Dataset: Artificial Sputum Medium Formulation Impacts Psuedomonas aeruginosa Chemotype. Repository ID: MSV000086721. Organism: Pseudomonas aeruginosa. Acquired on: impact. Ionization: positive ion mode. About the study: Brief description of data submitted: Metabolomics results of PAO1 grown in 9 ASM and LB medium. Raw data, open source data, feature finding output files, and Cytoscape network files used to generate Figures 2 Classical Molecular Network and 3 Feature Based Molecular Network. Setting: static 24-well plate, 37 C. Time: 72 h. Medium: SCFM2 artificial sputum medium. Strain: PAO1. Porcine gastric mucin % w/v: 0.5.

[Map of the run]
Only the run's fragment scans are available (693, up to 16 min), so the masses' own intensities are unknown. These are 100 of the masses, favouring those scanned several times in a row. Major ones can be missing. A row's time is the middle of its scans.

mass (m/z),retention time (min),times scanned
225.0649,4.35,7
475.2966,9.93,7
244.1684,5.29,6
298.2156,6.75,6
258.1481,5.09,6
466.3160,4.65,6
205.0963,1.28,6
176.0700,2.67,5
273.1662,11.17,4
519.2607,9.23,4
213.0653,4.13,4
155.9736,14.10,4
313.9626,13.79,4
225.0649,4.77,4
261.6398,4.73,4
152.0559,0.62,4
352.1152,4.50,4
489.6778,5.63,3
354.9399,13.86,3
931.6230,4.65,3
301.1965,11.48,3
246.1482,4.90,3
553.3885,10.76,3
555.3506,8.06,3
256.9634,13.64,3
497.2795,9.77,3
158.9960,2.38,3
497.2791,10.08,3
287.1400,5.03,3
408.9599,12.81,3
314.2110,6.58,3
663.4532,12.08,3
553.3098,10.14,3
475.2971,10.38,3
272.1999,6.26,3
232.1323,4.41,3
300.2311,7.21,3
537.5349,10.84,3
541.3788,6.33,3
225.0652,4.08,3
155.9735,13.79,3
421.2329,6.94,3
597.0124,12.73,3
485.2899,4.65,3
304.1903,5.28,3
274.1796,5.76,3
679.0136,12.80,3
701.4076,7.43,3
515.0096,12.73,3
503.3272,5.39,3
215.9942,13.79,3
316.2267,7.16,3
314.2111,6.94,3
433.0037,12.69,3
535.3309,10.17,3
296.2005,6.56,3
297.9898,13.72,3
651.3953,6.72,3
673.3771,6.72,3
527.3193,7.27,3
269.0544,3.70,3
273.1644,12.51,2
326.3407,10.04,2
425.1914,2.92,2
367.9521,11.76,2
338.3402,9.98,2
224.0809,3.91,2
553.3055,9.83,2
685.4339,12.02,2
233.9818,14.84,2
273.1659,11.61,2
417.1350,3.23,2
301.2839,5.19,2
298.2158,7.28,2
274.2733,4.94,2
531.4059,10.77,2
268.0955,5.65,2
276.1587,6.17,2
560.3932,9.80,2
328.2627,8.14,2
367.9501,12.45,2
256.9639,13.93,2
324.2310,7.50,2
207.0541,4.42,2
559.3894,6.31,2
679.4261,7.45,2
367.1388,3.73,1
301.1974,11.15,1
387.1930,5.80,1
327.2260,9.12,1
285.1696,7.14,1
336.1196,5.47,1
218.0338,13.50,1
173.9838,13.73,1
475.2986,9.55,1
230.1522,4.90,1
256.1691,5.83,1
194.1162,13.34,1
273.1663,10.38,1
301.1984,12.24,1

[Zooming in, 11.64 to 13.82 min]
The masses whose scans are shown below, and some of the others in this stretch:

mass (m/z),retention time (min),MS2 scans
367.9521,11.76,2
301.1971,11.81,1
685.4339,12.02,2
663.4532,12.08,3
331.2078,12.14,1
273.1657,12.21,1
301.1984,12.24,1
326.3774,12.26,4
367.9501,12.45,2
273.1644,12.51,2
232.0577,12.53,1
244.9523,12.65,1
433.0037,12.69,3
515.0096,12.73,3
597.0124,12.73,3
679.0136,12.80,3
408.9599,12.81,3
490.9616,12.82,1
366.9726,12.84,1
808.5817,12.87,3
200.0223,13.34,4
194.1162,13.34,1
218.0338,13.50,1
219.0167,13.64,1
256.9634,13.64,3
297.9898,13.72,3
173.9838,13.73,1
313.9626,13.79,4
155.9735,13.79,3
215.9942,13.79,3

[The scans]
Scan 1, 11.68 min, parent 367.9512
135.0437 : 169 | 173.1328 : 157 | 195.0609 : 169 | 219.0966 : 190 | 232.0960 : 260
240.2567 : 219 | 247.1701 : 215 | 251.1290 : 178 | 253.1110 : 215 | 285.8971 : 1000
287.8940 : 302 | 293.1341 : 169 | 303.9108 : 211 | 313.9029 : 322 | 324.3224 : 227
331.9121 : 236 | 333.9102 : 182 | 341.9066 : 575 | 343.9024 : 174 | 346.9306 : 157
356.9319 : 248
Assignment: Likely inorganic or metal-containing ion. A better scan would help confirm this. Confidence 0.75.

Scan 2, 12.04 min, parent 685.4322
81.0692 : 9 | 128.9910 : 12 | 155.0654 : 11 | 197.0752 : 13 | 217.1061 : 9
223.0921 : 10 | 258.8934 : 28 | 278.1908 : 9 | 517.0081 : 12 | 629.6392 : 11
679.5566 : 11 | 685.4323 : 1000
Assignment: The ion is C42H63NaO4P+. Another ion of the same compound would help confirm this.

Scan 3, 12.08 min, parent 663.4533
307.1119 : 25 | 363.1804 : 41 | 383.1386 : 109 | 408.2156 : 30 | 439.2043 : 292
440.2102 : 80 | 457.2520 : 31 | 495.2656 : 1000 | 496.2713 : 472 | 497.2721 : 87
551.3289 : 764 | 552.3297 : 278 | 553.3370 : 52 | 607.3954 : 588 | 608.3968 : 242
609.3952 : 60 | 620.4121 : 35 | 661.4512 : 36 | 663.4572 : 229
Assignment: Neutral formula C42H63O4P ([M+H]+); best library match Tris(2,4-di-tert-butylphenyl)phosphate, SMILES CC(C)(C)c1ccc(OP(=O)(Oc2ccc(C(C)(C)C)cc2C(C)(C)C)Oc2ccc(C(C)(C)C)cc2C(C)(C)C)c(C(C)(C)C)c1. Isomers are not excluded. Belongs to Organic acids and derivatives / Organic phosphoric acids and derivatives.
Fragment ions:
  551.3289 C34H48O4P+
  495.2656 C30H40O4P+
  439.2043 C26H32O4P+
  383.1386 C22H24O4P+

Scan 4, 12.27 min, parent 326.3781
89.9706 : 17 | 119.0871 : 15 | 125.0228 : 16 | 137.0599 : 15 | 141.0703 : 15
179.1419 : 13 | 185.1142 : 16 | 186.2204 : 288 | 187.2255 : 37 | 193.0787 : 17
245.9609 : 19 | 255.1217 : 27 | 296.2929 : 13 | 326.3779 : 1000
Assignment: [M]+ of C22H48N; a weak lead is Didecyl-dimethylammonium, CCCCCCCCCC[N+](C)(C)CCCCCCCCCC or something close to it. Confidence 0.55. Likely class: Organonitrogen compounds. A better scan would help confirm this.
Fragment ions:
  326.3779 precursor
  186.2204 C12H28N+

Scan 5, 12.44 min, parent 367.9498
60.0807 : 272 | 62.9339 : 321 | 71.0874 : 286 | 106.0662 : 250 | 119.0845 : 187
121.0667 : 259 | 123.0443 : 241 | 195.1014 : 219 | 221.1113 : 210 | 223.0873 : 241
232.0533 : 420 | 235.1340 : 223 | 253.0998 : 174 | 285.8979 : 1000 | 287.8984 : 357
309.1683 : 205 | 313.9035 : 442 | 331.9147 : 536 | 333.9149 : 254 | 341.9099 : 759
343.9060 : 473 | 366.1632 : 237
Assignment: Likely inorganic or metal-containing ion. A better scan would help confirm this. Confidence 0.68.

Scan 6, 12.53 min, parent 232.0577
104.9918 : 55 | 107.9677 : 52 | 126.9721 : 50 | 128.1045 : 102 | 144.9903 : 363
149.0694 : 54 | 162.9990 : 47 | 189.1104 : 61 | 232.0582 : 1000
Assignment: Formula candidates: C5H15NO7P+, score 0.10. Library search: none.

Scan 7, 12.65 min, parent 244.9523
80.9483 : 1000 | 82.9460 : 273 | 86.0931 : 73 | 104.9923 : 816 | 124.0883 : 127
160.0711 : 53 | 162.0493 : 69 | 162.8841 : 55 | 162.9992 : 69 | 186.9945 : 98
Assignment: Likely inorganic or metal-containing ion. Confidence 0.80.

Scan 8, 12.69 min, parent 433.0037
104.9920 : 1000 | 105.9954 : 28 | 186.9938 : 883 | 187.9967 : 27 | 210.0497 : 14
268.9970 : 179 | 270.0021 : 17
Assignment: Probably not a sample metabolite as such: salt cluster ion, C10H15O10Na6+. Confidence 0.87.

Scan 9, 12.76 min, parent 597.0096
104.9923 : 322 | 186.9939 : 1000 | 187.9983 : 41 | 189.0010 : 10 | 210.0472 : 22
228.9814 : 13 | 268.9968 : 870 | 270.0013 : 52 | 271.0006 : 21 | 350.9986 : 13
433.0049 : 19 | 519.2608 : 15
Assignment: Probably not a sample metabolite as such: salt cluster ion, C14H21O14Na8+. Confidence 0.94.

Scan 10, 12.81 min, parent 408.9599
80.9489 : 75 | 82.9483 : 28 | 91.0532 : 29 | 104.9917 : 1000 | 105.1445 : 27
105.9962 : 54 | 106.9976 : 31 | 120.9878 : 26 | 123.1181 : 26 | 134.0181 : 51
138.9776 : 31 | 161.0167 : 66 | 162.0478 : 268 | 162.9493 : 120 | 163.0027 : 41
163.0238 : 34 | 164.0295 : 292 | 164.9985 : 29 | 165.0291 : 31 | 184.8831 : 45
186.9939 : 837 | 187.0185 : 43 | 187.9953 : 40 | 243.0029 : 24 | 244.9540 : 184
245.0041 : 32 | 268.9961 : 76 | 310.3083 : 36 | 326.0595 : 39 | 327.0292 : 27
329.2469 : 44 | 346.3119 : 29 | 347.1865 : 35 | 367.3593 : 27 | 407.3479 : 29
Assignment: Probably not a sample metabolite as such: salt cluster ion, C8H12O8ClNa6+. Confidence 0.94.

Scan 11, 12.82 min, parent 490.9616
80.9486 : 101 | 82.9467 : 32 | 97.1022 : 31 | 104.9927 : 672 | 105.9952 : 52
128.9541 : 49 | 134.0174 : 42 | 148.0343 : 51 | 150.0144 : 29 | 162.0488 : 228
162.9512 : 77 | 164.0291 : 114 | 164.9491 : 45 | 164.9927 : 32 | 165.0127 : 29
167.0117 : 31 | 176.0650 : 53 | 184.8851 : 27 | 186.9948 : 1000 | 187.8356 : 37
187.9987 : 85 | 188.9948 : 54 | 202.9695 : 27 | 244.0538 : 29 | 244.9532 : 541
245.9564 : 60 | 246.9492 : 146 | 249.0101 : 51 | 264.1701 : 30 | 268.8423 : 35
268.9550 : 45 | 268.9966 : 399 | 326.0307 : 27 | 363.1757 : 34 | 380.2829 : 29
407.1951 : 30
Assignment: Probably not a sample metabolite as such: salt cluster ion, C10H15O10ClNa7+. Confidence 0.60.

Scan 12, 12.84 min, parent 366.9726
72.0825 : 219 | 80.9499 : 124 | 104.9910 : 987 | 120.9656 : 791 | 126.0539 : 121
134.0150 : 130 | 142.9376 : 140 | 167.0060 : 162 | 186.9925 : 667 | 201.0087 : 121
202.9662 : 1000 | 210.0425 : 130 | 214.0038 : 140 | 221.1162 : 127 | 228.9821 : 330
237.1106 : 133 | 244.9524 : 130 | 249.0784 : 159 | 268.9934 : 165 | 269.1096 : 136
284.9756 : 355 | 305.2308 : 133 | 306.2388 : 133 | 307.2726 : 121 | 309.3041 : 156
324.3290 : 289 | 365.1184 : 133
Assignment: Probably not a sample metabolite as such: salt cluster ion, C6H12O10PNa4+. A better scan would help confirm this. Confidence 0.90.

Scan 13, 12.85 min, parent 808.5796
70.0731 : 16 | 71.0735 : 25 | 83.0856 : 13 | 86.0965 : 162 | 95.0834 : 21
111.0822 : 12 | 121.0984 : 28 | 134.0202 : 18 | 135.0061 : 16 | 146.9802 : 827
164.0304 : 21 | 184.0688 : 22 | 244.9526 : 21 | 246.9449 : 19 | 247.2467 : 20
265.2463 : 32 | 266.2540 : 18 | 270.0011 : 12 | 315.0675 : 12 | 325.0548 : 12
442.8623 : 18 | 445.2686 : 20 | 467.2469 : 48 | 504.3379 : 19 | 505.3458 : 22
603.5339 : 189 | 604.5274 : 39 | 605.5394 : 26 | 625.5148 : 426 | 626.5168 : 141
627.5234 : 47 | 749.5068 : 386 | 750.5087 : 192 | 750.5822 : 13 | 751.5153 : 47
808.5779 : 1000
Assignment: The ion is C44H84NNaO8P+. Confidence 0.95. Likely class: Glycerophospholipids.
Fragment ions:
  808.5779 precursor
  749.5068 C41H75NaO8P+
  146.9802 C2H5NaO4P+
  86.0965 C5H12N+

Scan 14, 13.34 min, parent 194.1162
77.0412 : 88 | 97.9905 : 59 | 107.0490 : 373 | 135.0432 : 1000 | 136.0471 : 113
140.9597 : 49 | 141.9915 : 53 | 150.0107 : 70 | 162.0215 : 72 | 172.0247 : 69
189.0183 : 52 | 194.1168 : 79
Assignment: Tentative composition C11H16NO2+. The call may need more than this one scan. Confidence 0.56.
Fragment ions:
  194.1168 precursor
  135.0432 C8H7O2+
  107.0490 C7H7O+

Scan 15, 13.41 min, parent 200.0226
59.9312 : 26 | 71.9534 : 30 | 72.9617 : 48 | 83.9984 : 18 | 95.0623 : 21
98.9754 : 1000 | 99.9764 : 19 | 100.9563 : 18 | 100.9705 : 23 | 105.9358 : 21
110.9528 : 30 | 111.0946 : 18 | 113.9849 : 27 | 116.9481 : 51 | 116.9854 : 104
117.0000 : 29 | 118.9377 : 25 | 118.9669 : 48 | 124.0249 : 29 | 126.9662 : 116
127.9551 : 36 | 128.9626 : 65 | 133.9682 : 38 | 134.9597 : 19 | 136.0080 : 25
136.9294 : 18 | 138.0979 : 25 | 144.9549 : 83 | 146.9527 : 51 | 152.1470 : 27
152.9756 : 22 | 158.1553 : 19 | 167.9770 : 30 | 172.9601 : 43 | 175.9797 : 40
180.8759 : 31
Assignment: Likely inorganic or metal-containing ion. Confidence 0.80.

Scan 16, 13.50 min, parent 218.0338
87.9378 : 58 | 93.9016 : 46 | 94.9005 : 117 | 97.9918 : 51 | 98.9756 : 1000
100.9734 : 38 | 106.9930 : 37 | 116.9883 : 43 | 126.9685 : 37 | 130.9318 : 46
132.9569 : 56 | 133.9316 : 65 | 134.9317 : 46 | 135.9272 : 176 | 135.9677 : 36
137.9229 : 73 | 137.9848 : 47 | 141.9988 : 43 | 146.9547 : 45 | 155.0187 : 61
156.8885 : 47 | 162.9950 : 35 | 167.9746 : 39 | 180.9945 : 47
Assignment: Likely inorganic or metal-containing ion. Confidence 0.80.

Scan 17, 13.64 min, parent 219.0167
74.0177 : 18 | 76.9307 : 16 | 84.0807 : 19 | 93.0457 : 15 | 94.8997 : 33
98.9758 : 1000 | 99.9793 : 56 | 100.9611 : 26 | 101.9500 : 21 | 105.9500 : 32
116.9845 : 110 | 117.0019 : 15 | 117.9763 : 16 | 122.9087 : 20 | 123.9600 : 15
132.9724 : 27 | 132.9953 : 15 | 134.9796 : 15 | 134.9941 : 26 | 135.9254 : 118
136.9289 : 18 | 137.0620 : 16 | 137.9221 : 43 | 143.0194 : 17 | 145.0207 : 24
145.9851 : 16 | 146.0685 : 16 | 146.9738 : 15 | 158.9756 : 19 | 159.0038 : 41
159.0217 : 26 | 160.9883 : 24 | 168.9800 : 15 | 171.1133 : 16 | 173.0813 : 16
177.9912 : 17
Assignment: Likely inorganic or metal-containing ion. Confidence 0.80.

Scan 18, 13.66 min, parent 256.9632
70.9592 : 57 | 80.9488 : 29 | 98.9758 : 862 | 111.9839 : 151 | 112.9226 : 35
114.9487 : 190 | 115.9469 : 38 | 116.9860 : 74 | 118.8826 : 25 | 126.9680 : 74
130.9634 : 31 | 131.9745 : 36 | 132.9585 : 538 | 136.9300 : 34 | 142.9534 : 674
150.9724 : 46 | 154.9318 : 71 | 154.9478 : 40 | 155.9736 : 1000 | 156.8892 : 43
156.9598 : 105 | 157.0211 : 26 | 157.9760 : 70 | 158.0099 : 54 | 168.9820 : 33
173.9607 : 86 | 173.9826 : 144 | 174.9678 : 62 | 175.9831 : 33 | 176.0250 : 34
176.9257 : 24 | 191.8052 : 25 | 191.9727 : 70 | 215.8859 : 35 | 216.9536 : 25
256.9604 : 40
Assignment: Likely inorganic or metal-containing ion. Confidence 0.80.

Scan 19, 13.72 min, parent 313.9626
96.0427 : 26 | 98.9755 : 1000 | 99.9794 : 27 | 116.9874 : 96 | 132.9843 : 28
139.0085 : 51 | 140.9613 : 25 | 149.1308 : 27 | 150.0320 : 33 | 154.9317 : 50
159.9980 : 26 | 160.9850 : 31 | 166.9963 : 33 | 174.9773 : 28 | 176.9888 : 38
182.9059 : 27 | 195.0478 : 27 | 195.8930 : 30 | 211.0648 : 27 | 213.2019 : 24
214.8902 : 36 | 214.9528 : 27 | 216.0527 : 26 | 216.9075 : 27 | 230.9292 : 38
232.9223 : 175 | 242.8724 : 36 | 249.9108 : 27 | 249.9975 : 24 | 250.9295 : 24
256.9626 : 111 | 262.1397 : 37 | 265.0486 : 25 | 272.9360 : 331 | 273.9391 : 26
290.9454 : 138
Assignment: Likely inorganic or metal-containing ion. Confidence 0.80.

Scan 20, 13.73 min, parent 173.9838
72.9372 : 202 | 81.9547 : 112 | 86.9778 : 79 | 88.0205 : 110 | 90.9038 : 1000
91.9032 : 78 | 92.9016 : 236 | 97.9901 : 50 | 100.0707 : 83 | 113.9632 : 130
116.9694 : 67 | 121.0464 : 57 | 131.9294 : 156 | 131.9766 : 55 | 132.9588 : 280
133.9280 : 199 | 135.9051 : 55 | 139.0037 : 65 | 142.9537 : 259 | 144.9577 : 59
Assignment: Likely inorganic or metal-containing ion. Confidence 0.80.

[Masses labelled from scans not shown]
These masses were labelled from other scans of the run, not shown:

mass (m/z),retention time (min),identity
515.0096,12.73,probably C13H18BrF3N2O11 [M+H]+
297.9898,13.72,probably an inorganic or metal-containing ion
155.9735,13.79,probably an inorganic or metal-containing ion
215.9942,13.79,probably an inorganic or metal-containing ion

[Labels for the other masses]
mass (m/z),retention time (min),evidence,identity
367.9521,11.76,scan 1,probably an inorganic or metal-containing ion
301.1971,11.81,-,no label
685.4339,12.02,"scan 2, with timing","probably [M+Na]+ of the molecule that gives 663.4532 (putatively Tris(2,4-di-tert-butylphenyl)phosphate), usually a lab contaminant"
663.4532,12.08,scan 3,"putatively Tris(2,4-di-tert-butylphenyl)phosphate, C42H63O4P [M+H]+, usually a lab contaminant"
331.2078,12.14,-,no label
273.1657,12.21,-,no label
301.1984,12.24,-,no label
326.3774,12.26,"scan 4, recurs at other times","tentatively Didecyl-dimethylammonium or an isomer, C22H48N [M]+, usually a lab contaminant (perhaps background, or a peak's tail)"
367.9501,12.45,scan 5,probably an inorganic or metal-containing ion
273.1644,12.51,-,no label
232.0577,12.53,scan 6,no label
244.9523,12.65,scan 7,probably an inorganic or metal-containing ion
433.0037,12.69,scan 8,probably a salt cluster ion
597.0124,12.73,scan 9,probably a salt cluster ion
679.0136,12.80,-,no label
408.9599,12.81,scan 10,probably a salt cluster ion
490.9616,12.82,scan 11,probably a salt cluster ion
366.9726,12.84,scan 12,probably a salt cluster ion
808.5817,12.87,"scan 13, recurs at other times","C44H84NNaO8P+ (perhaps background, or a peak's tail)"
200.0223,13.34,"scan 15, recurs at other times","probably an inorganic or metal-containing ion (perhaps background, or a peak's tail)"
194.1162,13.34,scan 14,tentatively C11H16NO2+
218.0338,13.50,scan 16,probably an inorganic or metal-containing ion
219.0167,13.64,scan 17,probably an inorganic or metal-containing ion
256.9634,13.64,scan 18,probably an inorganic or metal-containing ion
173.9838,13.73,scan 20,probably an inorganic or metal-containing ion
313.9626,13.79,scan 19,probably an inorganic or metal-containing ion

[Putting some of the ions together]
- At 12.08 min, 2 masses probably come from one molecule, putatively Tris(2,4-di-tert-butylphenyl)phosphate (C42H63O4P), usually a lab contaminant: 663.4532 [M+H]+ and 685.4339 [M+Na]+.